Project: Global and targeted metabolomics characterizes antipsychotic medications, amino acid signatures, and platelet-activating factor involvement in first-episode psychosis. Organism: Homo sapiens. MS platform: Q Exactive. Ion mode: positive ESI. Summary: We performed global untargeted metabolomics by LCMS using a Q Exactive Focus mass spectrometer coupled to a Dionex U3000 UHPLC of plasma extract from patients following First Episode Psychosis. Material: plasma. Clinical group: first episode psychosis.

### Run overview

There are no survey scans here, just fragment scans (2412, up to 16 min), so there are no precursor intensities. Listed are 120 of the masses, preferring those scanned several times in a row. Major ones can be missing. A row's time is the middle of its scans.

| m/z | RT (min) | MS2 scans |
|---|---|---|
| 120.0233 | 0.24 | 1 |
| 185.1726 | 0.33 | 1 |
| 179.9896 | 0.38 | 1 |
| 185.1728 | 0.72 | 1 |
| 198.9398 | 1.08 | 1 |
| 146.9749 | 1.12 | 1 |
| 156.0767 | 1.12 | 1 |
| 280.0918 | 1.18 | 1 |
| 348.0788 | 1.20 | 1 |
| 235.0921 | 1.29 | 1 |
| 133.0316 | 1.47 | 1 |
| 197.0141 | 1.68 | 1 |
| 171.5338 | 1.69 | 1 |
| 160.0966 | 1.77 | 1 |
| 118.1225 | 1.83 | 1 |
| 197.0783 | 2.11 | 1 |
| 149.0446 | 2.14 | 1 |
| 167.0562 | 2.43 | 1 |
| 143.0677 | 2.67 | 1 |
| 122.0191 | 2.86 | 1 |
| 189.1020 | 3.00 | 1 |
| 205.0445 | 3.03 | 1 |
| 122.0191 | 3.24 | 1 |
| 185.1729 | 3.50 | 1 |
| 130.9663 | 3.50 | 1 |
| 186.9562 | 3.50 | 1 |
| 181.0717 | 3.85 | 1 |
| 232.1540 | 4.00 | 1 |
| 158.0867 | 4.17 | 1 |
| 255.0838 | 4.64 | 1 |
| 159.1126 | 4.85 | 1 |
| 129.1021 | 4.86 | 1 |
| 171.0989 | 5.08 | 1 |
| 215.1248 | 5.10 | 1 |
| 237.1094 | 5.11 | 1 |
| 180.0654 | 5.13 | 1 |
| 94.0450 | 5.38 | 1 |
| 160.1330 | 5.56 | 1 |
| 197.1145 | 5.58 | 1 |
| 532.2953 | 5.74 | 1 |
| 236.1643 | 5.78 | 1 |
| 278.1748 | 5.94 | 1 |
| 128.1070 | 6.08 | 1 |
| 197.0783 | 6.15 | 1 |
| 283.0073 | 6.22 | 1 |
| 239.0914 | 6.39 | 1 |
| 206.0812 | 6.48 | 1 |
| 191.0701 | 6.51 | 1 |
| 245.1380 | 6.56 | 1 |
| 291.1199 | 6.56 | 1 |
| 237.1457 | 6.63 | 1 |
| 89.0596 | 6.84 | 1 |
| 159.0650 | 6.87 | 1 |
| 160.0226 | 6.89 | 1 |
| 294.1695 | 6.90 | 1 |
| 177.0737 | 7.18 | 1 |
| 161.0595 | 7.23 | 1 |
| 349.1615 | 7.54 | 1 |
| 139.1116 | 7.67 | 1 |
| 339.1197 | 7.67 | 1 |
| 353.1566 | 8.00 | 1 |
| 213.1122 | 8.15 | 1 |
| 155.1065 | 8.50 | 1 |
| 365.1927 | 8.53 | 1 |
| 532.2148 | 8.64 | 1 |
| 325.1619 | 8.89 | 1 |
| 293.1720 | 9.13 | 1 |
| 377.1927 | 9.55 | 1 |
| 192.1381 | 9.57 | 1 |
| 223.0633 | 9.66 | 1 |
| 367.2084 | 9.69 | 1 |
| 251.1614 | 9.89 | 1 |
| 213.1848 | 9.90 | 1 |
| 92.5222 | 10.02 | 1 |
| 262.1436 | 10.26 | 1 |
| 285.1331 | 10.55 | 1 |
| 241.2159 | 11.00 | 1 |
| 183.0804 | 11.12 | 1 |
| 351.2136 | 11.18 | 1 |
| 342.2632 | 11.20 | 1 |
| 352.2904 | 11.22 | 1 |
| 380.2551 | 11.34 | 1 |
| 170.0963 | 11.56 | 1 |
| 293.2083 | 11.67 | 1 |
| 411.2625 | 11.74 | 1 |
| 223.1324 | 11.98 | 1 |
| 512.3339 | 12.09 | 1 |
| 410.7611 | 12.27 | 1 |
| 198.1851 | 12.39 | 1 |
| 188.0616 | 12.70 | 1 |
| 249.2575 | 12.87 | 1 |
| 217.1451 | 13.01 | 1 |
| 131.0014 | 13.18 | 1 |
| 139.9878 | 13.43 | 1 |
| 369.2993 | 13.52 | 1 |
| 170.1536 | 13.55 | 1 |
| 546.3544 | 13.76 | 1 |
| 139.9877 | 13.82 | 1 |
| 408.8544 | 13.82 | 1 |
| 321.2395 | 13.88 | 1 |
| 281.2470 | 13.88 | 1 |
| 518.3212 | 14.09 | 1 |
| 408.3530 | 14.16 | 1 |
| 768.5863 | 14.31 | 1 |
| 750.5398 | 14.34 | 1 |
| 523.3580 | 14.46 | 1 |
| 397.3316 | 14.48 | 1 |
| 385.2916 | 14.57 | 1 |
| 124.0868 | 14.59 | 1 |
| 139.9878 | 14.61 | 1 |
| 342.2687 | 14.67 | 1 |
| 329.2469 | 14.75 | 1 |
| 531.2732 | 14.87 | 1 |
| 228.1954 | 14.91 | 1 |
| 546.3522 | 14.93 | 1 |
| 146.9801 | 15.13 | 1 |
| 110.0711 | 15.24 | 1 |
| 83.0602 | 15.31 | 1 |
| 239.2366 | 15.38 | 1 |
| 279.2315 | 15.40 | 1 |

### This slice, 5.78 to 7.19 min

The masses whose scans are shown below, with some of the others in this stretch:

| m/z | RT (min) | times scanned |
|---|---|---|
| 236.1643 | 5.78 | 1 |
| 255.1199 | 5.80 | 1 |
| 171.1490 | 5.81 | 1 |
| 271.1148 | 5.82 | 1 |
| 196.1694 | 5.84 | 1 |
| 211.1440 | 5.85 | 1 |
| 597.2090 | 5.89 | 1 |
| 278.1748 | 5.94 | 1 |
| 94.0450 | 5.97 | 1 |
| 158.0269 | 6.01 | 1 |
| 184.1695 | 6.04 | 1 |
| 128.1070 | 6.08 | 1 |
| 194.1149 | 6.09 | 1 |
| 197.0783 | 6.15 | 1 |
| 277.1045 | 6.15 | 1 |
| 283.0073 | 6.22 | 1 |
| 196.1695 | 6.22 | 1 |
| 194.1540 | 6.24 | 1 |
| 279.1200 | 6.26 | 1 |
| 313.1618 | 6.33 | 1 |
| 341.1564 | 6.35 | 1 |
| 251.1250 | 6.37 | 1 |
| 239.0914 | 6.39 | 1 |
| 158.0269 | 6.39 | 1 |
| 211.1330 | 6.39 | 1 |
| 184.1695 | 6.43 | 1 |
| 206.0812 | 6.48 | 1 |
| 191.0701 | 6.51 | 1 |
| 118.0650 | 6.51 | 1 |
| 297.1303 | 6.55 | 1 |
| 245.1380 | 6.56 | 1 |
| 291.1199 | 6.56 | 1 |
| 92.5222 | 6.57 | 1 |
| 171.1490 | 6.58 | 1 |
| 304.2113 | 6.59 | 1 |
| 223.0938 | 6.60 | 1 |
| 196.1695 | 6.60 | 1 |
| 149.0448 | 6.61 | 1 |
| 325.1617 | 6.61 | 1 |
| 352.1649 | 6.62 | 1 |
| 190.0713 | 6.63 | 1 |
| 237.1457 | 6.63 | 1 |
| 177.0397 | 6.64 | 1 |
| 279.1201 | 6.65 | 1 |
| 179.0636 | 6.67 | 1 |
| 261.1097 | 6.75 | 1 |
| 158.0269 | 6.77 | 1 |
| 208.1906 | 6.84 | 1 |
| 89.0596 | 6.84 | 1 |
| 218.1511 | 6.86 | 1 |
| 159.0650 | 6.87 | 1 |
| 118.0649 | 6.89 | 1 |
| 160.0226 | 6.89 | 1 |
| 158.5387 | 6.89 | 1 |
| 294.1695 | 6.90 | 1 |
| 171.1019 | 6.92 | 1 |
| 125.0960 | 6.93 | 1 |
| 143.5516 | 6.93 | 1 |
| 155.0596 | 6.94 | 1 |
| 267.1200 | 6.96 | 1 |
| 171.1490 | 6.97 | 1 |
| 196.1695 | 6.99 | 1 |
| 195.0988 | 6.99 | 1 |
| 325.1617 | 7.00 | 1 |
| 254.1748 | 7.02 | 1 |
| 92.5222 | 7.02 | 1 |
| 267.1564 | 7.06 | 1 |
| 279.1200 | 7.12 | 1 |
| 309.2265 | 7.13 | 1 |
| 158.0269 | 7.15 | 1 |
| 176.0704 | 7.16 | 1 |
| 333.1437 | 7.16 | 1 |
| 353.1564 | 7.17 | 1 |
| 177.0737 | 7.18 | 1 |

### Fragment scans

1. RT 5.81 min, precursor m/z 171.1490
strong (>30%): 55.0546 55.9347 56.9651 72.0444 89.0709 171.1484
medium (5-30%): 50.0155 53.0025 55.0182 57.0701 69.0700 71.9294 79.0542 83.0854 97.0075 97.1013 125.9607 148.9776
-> Ion C9H19N2O+, likely [M+H]+ of C9H18N2O; structure open. Confidence 0.94.
Peaks:
- m/z 171.1484 C9H19N2O+ precursor
- m/z 97.1013 C7H13+ (loss of C2H6N2O)
- m/z 89.0709 C3H9N2O+ (loss of C6H10)
- m/z 83.0854 C6H11+ (loss of C3H8N2O)
- m/z 79.0542 C6H7+
- m/z 72.0444 C3H6NO+ (loss of C6H13N)
- m/z 69.0700 C5H9+
- m/z 57.0701 C4H9+
- m/z 55.0546 C4H7+
- m/z 55.0182 C3H3O+
- m/z 53.0025 C3HO+
Ranked candidates for C9H18N2O [M+H]+:
- 3-Cyclohexyl-1,1-dimethylurea, CN(C)C(=O)NC1CCCCC1, p=30%
- N,N,4,4,6-pentamethyl-5,6-dihydro-1,3-oxazin-2-amine, CC1CC(C)(C)N=C(N(C)C)O1, p=3%
- something else, p=67%

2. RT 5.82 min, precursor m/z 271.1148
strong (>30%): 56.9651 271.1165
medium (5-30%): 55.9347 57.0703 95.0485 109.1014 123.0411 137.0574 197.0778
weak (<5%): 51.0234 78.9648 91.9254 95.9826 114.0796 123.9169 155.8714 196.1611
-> Ion formula probably C11H20NaO6+.

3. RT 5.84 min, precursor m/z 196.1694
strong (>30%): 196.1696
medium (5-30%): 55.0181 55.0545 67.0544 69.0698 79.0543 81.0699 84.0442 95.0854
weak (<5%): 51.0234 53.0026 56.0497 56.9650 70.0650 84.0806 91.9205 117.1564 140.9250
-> Ion C12H22NO+, likely [M+H]+ of C12H21NO; structure open. Confidence 0.73.
Peaks:
- m/z 196.1696 C12H22NO+ precursor
- m/z 95.0854 C7H11+
- m/z 84.0806 C5H10N+
- m/z 84.0442 C4H6NO+
- m/z 81.0699 C6H9+
- m/z 79.0543 C6H7+
- m/z 70.0650 C4H8N+
- m/z 69.0698 C5H9+
- m/z 67.0544 C5H7+
- m/z 56.0497 C3H6N+
- m/z 55.0545 C4H7+
- m/z 55.0181 C3H3O+
- m/z 53.0026 C3HO+
- m/z 51.0234 C4H3+
Ranked candidates for C12H21NO [M+H]+:
- 5-[(E)-oct-1-enyl]pyrrolidin-2-one, CCCCCCC=CC1CCC(=O)N1, p=16%
- something else, p=84%

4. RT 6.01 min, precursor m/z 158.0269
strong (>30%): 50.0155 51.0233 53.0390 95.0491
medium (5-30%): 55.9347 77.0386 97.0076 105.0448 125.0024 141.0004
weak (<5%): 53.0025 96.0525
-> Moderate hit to Benzenesulfonamide, NS(=O)(=O)c1ccccc1; C6H7NO2S as [M+H]+. The formula is firmer than the structure.
Peaks:
- m/z 95.0491 C6H7O+ (loss of HNOS)
- m/z 77.0386 C6H5+ (loss of H3NO2S)
- m/z 53.0390 C4H5+
- m/z 51.0233 C4H3+
- m/z 50.0155 C4H2+•

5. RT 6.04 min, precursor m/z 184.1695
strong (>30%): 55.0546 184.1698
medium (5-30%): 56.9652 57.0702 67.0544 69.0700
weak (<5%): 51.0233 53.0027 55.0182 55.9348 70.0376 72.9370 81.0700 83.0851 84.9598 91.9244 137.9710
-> Ion formula C11H22NO+; adduct and structure open. Confidence 0.98.
Peaks:
- m/z 184.1698 C11H22NO+ precursor
- m/z 83.0851 C6H11+
- m/z 81.0700 C6H9+
- m/z 69.0700 C5H9+
- m/z 67.0544 C5H7+
- m/z 57.0702 C4H9+
- m/z 55.0546 C4H7+
- m/z 55.0182 C3H3O+
- m/z 53.0027 C3HO+
- m/z 51.0233 C4H3+

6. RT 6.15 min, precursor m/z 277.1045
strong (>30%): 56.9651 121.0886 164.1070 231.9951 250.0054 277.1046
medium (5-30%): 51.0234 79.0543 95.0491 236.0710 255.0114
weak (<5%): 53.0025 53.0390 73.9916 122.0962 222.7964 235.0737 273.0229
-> Small ions: 95.0491 C6H7O+, 79.0543 C6H7+, 51.0234 C4H3+.

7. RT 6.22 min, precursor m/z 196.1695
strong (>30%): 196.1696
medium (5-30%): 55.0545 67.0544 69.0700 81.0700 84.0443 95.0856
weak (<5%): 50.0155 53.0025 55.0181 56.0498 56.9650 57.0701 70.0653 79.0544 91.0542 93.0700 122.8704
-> Ion C12H22NO+, likely [M+H]+ of C12H21NO; structure open. Confidence 0.74.
Peaks:
- m/z 196.1696 C12H22NO+ precursor
- m/z 95.0856 C7H11+
- m/z 93.0700 C7H9+
- m/z 91.0542 C7H7+
- m/z 84.0443 C4H6NO+
- m/z 81.0700 C6H9+
- m/z 79.0544 C6H7+
- m/z 70.0653 C4H8N+
- m/z 69.0700 C5H9+
- m/z 67.0544 C5H7+
- m/z 57.0701 C4H9+
- m/z 56.0498 C3H6N+
- m/z 55.0545 C4H7+
- m/z 55.0181 C3H3O+
- m/z 53.0025 C3HO+
Ranked candidates for C12H21NO [M+H]+:
- 5-[(E)-oct-1-enyl]pyrrolidin-2-one, CCCCCCC=CC1CCC(=O)N1, p=16%
- something else, p=84%

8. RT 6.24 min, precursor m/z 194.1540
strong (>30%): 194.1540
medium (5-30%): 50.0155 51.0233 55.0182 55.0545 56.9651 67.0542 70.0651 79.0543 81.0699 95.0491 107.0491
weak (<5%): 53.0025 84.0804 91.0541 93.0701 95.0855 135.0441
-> Ion formula C12H20NO+; adduct and structure open. Confidence 0.98.
Peaks:
- m/z 194.1540 C12H20NO+ precursor
- m/z 107.0491 C7H7O+ (loss of C5H13N)
- m/z 95.0855 C7H11+ (loss of C5H9NO)
- m/z 95.0491 C6H7O+ (loss of C6H13N)
- m/z 93.0701 C7H9+
- m/z 91.0541 C7H7+
- m/z 84.0804 C5H10N+
- m/z 81.0699 C6H9+
- m/z 79.0543 C6H7+
- m/z 70.0651 C4H8N+
- m/z 67.0542 C5H7+
- m/z 55.0545 C4H7+
- m/z 55.0182 C3H3O+
- m/z 53.0025 C3HO+
- m/z 51.0233 C4H3+
- m/z 50.0155 C4H2+•
Ranked candidates for C12H19NO [M+H]+:
- 1-azatricyclo[7.3.1.05,13]tridecan-2-one, O=C1CCC2CCCC3CCCN1C32, p=19%
- something else, p=81%

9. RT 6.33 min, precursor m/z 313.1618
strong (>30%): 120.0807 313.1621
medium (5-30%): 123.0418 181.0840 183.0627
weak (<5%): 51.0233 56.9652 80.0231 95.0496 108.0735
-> Small ions: 120.0807 C8H10N+, 95.0496 C6H7O+, 51.0233 C4H3+. Possible markers: 120.0807 (phenylalanine immonium).

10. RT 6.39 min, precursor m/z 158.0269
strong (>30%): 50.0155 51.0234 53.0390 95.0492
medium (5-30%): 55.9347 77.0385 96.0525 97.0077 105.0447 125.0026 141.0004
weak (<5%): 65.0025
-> C6H7NO2S, [M+H]+: Benzenesulfonamide or an isomer (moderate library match). NS(=O)(=O)c1ccccc1.
Peaks:
- m/z 95.0492 C6H7O+ (loss of HNOS)
- m/z 77.0385 C6H5+ (loss of H3NO2S)
- m/z 65.0025 C4HO+ (loss of C2H7NOS)
- m/z 53.0390 C4H5+
- m/z 51.0234 C4H3+
- m/z 50.0155 C4H2+•

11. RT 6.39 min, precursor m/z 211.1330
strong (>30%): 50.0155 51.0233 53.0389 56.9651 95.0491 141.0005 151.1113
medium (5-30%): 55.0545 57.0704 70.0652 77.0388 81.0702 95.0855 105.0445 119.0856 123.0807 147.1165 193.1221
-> Neutral losses: H2O to 193.1221, C2H4O2 to 151.1113, CH2O2 + H2O to 147.1165. Small ions: 147.1165 C11H15+, 123.0807 C8H11O+, 119.0856 C9H11+, 95.0855 C7H11+, 95.0491 C6H7O+, 81.0702 C6H9+, 77.0388 C6H5+, 57.0704 C4H9+, 55.0545 C4H7+, 53.0389 C4H5+, 51.0233 C4H3+.

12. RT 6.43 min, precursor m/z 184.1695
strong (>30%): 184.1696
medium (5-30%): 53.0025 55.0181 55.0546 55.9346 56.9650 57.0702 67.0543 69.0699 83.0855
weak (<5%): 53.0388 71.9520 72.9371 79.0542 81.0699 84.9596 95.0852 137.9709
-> Ion formula C11H22NO+; adduct and structure open. Confidence 0.98.
Peaks:
- m/z 184.1696 C11H22NO+ precursor
- m/z 95.0852 C7H11+ (loss of C4H11NO)
- m/z 83.0855 C6H11+
- m/z 81.0699 C6H9+
- m/z 79.0542 C6H7+
- m/z 69.0699 C5H9+
- m/z 67.0543 C5H7+
- m/z 57.0702 C4H9+
- m/z 55.0546 C4H7+
- m/z 55.0181 C3H3O+
- m/z 53.0388 C4H5+
- m/z 53.0025 C3HO+

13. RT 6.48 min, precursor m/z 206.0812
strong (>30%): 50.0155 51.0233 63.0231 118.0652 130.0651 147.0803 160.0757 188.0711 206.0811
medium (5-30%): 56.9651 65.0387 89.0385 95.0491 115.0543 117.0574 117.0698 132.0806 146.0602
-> C11H11NO3, seen as [M+H]+; assigned to Indolelactic acid, O=C(O)C(O)Cc1c[nH]c2ccccc12. Confidence 0.93. Likely class: Indoles and derivatives.
Peaks:
- m/z 206.0811 C11H12NO3+ precursor
- m/z 188.0711 C11H10NO2+ (loss of H2O)
- m/z 160.0757 C10H10NO+ (loss of CH2O2)
- m/z 147.0803 C10H11O+ (loss of CHNO2)
- m/z 146.0602 C9H8NO+ (loss of C2H4O2)
- m/z 132.0806 C9H10N+ from *Cc1c[nH]c2ccccc12
- m/z 130.0651 C9H8N+ indolylmethyl (quinolinium)
- m/z 118.0652 C8H8N+ from *c1c[nH]c2ccccc12
- m/z 117.0698 C9H9+ (loss of C2H3NO3)
- m/z 117.0574 C8H7N+•
- m/z 115.0543 C9H7+ (loss of C2H5NO3)
- m/z 95.0491 C6H7O+
- m/z 89.0385 C7H5+
- m/z 65.0387 C5H5+
- m/z 63.0231 C5H3+
- m/z 51.0233 C4H3+
- m/z 50.0155 C4H2+•
Ranked candidates for C11H11NO3 [M+H]+:
- Indolelactic acid, O=C(O)C(O)Cc1c[nH]c2ccccc12, p=93%
- something else, p=7%

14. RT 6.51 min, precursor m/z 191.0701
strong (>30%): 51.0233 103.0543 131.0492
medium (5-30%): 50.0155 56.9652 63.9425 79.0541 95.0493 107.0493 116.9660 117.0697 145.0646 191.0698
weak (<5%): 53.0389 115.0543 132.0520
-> Ion formula C11H11O3+; adduct and structure open. Confidence 0.96.
Peaks:
- m/z 191.0698 C11H11O3+ precursor
- m/z 145.0646 C10H9O+ (loss of CH2O2)
- m/z 131.0492 C9H7O+ (loss of C2H4O2)
- m/z 117.0697 C9H9+ (loss of C2H2O3)
- m/z 107.0493 C7H7O+ (loss of C4H4O2)
- m/z 103.0543 C8H7+ (loss of C3H4O3)
- m/z 95.0493 C6H7O+ (loss of C5H4O2)
- m/z 79.0541 C6H7+
- m/z 51.0233 C4H3+
- m/z 50.0155 C4H2+•

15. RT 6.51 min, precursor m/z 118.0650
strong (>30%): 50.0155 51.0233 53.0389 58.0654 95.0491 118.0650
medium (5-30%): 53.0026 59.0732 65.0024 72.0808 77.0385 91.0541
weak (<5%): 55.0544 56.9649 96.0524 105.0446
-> Ion formula C8H8N+; adduct and structure open. Possibly formed in the source. Confidence 0.99.
Peaks:
- m/z 118.0650 C8H8N+ precursor
- m/z 91.0541 C7H7+ (loss of HCN)
- m/z 77.0385 C6H5+ (loss of C2H3N)
- m/z 53.0389 C4H5+ (loss of C4H3N)
- m/z 51.0233 C4H3+ (loss of C4H5N)
- m/z 50.0155 C4H2+•

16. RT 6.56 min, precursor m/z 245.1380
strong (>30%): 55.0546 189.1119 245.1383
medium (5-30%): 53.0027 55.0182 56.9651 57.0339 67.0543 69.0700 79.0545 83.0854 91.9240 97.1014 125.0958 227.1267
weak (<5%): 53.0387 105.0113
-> Ion formula C12H21O5+; adduct and structure open. Confidence 1.00.
Peaks:
- m/z 245.1383 C12H21O5+ precursor
- m/z 227.1267 C12H19O4+ (loss of H2O)
- m/z 189.1119 C9H17O4+ (loss of C3H4O)
- m/z 125.0958 C8H13O+
- m/z 97.1014 C7H13+
- m/z 83.0854 C6H11+
- m/z 79.0545 C6H7+
- m/z 69.0700 C5H9+
- m/z 67.0543 C5H7+
- m/z 57.0339 C3H5O+
- m/z 55.0546 C4H7+
- m/z 55.0182 C3H3O+
- m/z 53.0387 C4H5+
- m/z 53.0027 C3HO+

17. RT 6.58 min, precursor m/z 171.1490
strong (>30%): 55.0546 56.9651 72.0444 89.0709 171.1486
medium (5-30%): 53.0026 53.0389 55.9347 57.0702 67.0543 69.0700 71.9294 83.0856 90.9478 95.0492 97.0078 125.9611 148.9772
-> Ion C9H19N2O+, likely [M+H]+ of C9H18N2O; structure open. Confidence 0.94.
Peaks:
- m/z 171.1486 C9H19N2O+ precursor
- m/z 89.0709 C3H9N2O+ (loss of C6H10)
- m/z 83.0856 C6H11+ (loss of C3H8N2O)
- m/z 72.0444 C3H6NO+ (loss of C6H13N)
- m/z 69.0700 C5H9+
- m/z 67.0543 C5H7+
- m/z 57.0702 C4H9+
- m/z 55.0546 C4H7+
- m/z 53.0389 C4H5+
- m/z 53.0026 C3HO+
Ranked candidates for C9H18N2O [M+H]+:
- 3-Cyclohexyl-1,1-dimethylurea, CN(C)C(=O)NC1CCCCC1, p=31%
- N,N,4,4,6-pentamethyl-5,6-dihydro-1,3-oxazin-2-amine, CC1CC(C)(C)N=C(N(C)C)O1, p=3%
- something else, p=66%

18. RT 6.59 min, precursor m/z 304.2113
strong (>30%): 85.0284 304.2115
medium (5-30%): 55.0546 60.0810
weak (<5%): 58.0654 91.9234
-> CAR 8:0;O, C15H29NO5, [M+H]+; acylcarnitine by its class-specific fragments.
Peaks:
- m/z 304.2115 C15H30NO5+ precursor
- m/z 85.0284 C4H5O2+
- m/z 60.0810 C3H10N+
- m/z 55.0546 C4H7+

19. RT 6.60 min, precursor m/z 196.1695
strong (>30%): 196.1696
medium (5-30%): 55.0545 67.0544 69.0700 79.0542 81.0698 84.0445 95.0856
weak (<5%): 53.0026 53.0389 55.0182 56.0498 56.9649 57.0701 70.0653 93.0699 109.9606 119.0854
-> Ion C12H22NO+, likely [M+H]+ of C12H21NO; structure open. Confidence 0.74.
Peaks:
- m/z 196.1696 C12H22NO+ precursor
- m/z 119.0854 C9H11+
- m/z 95.0856 C7H11+
- m/z 93.0699 C7H9+
- m/z 84.0445 C4H6NO+
- m/z 81.0698 C6H9+
- m/z 79.0542 C6H7+
- m/z 70.0653 C4H8N+
- m/z 69.0700 C5H9+
- m/z 67.0544 C5H7+
- m/z 57.0701 C4H9+
- m/z 56.0498 C3H6N+
- m/z 55.0545 C4H7+
- m/z 55.0182 C3H3O+
- m/z 53.0389 C4H5+
- m/z 53.0026 C3HO+
Ranked candidates for C12H21NO [M+H]+:
- 5-[(E)-oct-1-enyl]pyrrolidin-2-one, CCCCCCC=CC1CCC(=O)N1, p=16%
- something else, p=84%

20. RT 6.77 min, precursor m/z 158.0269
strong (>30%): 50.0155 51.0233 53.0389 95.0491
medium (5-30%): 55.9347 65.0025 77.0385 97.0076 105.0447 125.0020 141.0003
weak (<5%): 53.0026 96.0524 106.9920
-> Tentative: Benzenesulfonamide (C6H7NO2S, [M+H]+), NS(=O)(=O)c1ccccc1, or a close isomer.
Peaks:
- m/z 95.0491 C6H7O+ (loss of HNOS)
- m/z 77.0385 C6H5+ (loss of H3NO2S)
- m/z 65.0025 C4HO+ (loss of C2H7NOS)
- m/z 53.0389 C4H5+
- m/z 51.0233 C4H3+
- m/z 50.0155 C4H2+•

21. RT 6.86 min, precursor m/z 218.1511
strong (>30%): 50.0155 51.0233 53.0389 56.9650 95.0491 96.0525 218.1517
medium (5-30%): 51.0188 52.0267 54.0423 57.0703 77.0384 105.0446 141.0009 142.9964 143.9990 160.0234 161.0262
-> Ion formula C12H21NNaO+; adduct and structure open. Another ion of the same compound would help confirm this. Confidence 0.97.
Peaks:
- m/z 218.1517 C12H21NNaO+ precursor
- m/z 95.0491 C6H7O+
- m/z 77.0384 C6H5+
- m/z 57.0703 C4H9+
- m/z 53.0389 C4H5+
- m/z 51.0233 C4H3+
- m/z 50.0155 C4H2+•

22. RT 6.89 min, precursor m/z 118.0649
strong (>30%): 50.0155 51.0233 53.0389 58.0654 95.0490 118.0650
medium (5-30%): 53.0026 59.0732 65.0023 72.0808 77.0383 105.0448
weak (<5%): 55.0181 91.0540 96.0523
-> Ion formula C8H8N+; adduct and structure open. Confidence 0.99.
Peaks:
- m/z 118.0650 C8H8N+ precursor
- m/z 91.0540 C7H7+ (loss of HCN)
- m/z 77.0383 C6H5+ (loss of C2H3N)
- m/z 53.0389 C4H5+ (loss of C4H3N)
- m/z 51.0233 C4H3+ (loss of C4H5N)
- m/z 50.0155 C4H2+•

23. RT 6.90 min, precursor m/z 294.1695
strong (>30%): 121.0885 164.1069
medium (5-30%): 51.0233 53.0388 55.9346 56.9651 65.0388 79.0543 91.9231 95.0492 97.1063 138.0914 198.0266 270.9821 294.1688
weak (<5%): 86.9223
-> Ion formula probably C16H24NO4+. Confidence 0.73.
Peaks:
- m/z 294.1688 C16H24NO4+ precursor
- m/z 164.1069 C10H14NO+
- m/z 138.0914 C8H12NO+
- m/z 121.0885 C8H11N+•
- m/z 95.0492 C6H7O+
- m/z 79.0543 C6H7+
- m/z 65.0388 C5H5+
- m/z 53.0388 C4H5+
- m/z 51.0233 C4H3+

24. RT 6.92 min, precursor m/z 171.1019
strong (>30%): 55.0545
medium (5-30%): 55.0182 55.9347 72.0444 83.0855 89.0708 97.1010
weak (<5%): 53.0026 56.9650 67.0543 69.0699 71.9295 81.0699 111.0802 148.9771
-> Ion formula probably C9H15O3+. Confidence 0.69.
Peaks:
- m/z 97.1010 C7H13+ (loss of C2H2O3)
- m/z 83.0855 C6H11+ (loss of C3H4O3)
- m/z 69.0699 C5H9+
- m/z 67.0543 C5H7+
- m/z 55.0545 C4H7+
- m/z 55.0182 C3H3O+

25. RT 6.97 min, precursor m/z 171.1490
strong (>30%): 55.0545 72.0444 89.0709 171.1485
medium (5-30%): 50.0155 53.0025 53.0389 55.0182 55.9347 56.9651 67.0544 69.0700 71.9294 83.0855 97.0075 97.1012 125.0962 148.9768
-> Ion C9H19N2O+, likely [M+H]+ of C9H18N2O; structure open. Confidence 0.93.
Peaks:
- m/z 171.1485 C9H19N2O+ precursor
- m/z 125.0962 C8H13O+ (loss of CH6N2)
- m/z 97.1012 C7H13+ (loss of C2H6N2O)
- m/z 89.0709 C3H9N2O+ (loss of C6H10)
- m/z 83.0855 C6H11+ (loss of C3H8N2O)
- m/z 72.0444 C3H6NO+ (loss of C6H13N)
- m/z 69.0700 C5H9+
- m/z 67.0544 C5H7+
- m/z 55.0545 C4H7+
- m/z 55.0182 C3H3O+
- m/z 53.0389 C4H5+
- m/z 53.0025 C3HO+
Ranked candidates for C9H18N2O [M+H]+:
- 3-Cyclohexyl-1,1-dimethylurea, CN(C)C(=O)NC1CCCCC1, p=30%
- N,N,4,4,6-pentamethyl-5,6-dihydro-1,3-oxazin-2-amine, CC1CC(C)(C)N=C(N(C)C)O1, p=3%
- something else, p=67%

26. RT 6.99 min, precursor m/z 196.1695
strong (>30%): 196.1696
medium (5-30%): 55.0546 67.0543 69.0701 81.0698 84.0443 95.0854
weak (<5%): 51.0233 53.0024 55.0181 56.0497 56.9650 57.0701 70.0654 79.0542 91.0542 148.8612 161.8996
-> Ion C12H22NO+, likely [M+H]+ of C12H21NO; structure open. Confidence 0.74.
Peaks:
- m/z 196.1696 C12H22NO+ precursor
- m/z 95.0854 C7H11+
- m/z 91.0542 C7H7+
- m/z 84.0443 C4H6NO+
- m/z 81.0698 C6H9+
- m/z 79.0542 C6H7+
- m/z 70.0654 C4H8N+
- m/z 69.0701 C5H9+
- m/z 67.0543 C5H7+
- m/z 57.0701 C4H9+
- m/z 56.0497 C3H6N+
- m/z 55.0546 C4H7+
- m/z 55.0181 C3H3O+
- m/z 53.0024 C3HO+
- m/z 51.0233 C4H3+
Ranked candidates for C12H21NO [M+H]+:
- 5-[(E)-oct-1-enyl]pyrrolidin-2-one, CCCCCCC=CC1CCC(=O)N1, p=16%
- something else, p=84%

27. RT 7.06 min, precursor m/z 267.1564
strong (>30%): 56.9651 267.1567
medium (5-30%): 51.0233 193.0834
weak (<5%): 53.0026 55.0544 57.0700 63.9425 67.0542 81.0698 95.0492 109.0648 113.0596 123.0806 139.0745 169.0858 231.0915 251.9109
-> Small ions: 113.0596 C6H9O2+, 81.0698 C6H9+, 67.0542 C5H7+, 57.0700 C4H9+, 55.0544 C4H7+, 51.0233 C4H3+.

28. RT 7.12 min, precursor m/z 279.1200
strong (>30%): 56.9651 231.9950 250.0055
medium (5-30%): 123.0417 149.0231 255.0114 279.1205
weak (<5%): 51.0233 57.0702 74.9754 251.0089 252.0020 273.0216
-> Ion formula probably C13H20NaO5+. Possibly formed in the source. Some main peaks are unassigned, so the spectrum may be mixed.

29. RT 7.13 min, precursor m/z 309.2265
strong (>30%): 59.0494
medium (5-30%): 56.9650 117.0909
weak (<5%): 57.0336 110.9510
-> Ion C15H33O6+, likely [M+H]+ of C15H32O6; structure open. Confidence 1.00. Likely class: Organooxygen compounds.
Peaks:
- m/z 117.0909 C6H13O2+
- m/z 59.0494 C3H7O+
Ranked candidates for C15H32O6 [M+H]+:
- PPG (5), CC(O)COC(C)COC(C)COC(C)COC(C)CO, p=28%
- CC(O)COCC(C)OC(C)COCC(C)OC(C)CO, p=8%
- CC(O)COC(C)COCC(C)OCC(C)OCC(C)O, p=4%
- OCCCOCCCOCCCOCCCOCCCO, p=3%
- something else, p=57%

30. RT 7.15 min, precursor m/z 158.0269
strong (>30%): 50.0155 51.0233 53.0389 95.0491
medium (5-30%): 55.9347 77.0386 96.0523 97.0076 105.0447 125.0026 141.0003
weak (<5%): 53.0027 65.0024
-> Tentative: Benzenesulfonamide (C6H7NO2S, [M+H]+), NS(=O)(=O)c1ccccc1, or a close isomer.
Peaks:
- m/z 95.0491 C6H7O+ (loss of HNOS)
- m/z 77.0386 C6H5+ (loss of H3NO2S)
- m/z 65.0024 C4HO+ (loss of C2H7NOS)
- m/z 53.0389 C4H5+
- m/z 51.0233 C4H3+
- m/z 50.0155 C4H2+•

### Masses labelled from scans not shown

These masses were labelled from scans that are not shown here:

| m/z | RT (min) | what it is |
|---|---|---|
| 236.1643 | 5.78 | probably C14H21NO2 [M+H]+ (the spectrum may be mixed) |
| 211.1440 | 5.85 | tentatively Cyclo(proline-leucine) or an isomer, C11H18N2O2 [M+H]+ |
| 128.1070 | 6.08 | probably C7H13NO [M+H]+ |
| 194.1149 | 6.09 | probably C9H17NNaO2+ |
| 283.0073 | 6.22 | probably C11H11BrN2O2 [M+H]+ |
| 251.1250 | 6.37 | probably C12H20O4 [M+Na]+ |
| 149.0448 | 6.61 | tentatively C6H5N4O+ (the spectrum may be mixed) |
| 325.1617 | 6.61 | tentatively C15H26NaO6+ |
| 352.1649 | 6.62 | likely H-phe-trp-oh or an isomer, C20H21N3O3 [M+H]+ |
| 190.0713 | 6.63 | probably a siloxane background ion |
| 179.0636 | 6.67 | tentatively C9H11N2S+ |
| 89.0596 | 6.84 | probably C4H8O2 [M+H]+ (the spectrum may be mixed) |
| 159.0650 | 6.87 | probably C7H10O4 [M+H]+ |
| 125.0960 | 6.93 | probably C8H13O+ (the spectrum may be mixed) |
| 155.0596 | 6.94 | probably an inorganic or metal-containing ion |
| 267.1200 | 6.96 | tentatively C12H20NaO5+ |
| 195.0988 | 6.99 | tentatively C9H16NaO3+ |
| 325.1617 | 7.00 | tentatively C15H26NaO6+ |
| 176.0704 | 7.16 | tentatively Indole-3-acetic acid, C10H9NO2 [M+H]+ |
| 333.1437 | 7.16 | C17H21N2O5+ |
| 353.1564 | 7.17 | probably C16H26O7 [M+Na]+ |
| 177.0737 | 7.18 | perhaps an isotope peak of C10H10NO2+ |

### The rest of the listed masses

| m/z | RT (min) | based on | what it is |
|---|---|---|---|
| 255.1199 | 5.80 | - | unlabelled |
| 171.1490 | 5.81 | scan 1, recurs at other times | probably C9H18N2O [M+H]+ (perhaps background, or a peak's tail) |
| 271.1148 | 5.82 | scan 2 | tentatively C11H20NaO6+ |
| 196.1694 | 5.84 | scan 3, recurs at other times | probably C12H21NO [M+H]+ (perhaps background, or a peak's tail) |
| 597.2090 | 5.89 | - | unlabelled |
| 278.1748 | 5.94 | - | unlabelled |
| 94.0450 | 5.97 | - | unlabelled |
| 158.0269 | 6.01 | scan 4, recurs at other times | tentatively Benzenesulfonamide or an isomer, C6H7NO2S [M+H]+ (perhaps background, or a peak's tail) |
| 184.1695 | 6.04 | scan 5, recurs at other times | C11H22NO+ (perhaps background, or a peak's tail) |
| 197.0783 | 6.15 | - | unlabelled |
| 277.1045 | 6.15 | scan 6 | unlabelled |
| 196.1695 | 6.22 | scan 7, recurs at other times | probably C12H21NO [M+H]+ (perhaps background, or a peak's tail) |
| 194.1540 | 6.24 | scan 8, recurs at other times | C12H20NO+ (perhaps background, or a peak's tail) |
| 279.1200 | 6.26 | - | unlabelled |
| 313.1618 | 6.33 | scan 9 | unlabelled |
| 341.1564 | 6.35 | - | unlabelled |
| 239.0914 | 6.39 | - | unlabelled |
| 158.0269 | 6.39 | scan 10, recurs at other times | tentatively Benzenesulfonamide or an isomer, C6H7NO2S [M+H]+ (perhaps background, or a peak's tail) |
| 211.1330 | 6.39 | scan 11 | unlabelled |
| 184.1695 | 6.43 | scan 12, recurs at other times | C11H22NO+ (perhaps background, or a peak's tail) |
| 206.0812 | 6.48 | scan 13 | Indolelactic acid, C11H11NO3 [M+H]+ |
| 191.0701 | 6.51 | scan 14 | C11H11O3+ |
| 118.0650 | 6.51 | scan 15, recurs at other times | C8H8N+ (perhaps background, or a peak's tail) |
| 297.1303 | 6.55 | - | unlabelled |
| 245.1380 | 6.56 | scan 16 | C12H21O5+ |
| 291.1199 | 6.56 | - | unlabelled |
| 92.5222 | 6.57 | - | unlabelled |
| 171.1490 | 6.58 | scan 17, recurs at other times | probably C9H18N2O [M+H]+ (perhaps background, or a peak's tail) |
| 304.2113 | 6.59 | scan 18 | CAR 8:0;O, C15H29NO5 [M+H]+ |
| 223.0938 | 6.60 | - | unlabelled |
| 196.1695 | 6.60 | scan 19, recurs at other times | probably C12H21NO [M+H]+ (perhaps background, or a peak's tail) |
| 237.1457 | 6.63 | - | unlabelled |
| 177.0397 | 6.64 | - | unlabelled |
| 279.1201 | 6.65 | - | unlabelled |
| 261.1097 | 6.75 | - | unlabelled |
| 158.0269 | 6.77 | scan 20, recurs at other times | tentatively Benzenesulfonamide or an isomer, C6H7NO2S [M+H]+ (perhaps background, or a peak's tail) |
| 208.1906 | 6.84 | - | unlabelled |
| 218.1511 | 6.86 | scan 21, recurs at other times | probably C12H21NNaO+ (perhaps background, or a peak's tail) |
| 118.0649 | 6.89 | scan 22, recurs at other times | C8H8N+ (perhaps background, or a peak's tail) |
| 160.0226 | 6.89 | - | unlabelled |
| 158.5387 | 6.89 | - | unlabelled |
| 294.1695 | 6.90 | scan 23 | tentatively C16H24NO4+ |
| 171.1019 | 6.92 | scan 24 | tentatively C9H15O3+ |
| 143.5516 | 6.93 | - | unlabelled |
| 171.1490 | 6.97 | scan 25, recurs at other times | probably C9H18N2O [M+H]+ (perhaps background, or a peak's tail) |
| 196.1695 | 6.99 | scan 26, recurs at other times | probably C12H21NO [M+H]+ (perhaps background, or a peak's tail) |
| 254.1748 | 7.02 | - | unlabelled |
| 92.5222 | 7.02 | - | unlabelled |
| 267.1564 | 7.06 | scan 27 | unlabelled |
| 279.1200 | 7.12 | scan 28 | tentatively C13H20NaO5+ (the spectrum may be mixed) |
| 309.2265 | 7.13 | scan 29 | probably C15H32O6 [M+H]+ |
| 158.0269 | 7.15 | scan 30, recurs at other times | tentatively Benzenesulfonamide or an isomer, C6H7NO2S [M+H]+ (perhaps background, or a peak's tail) |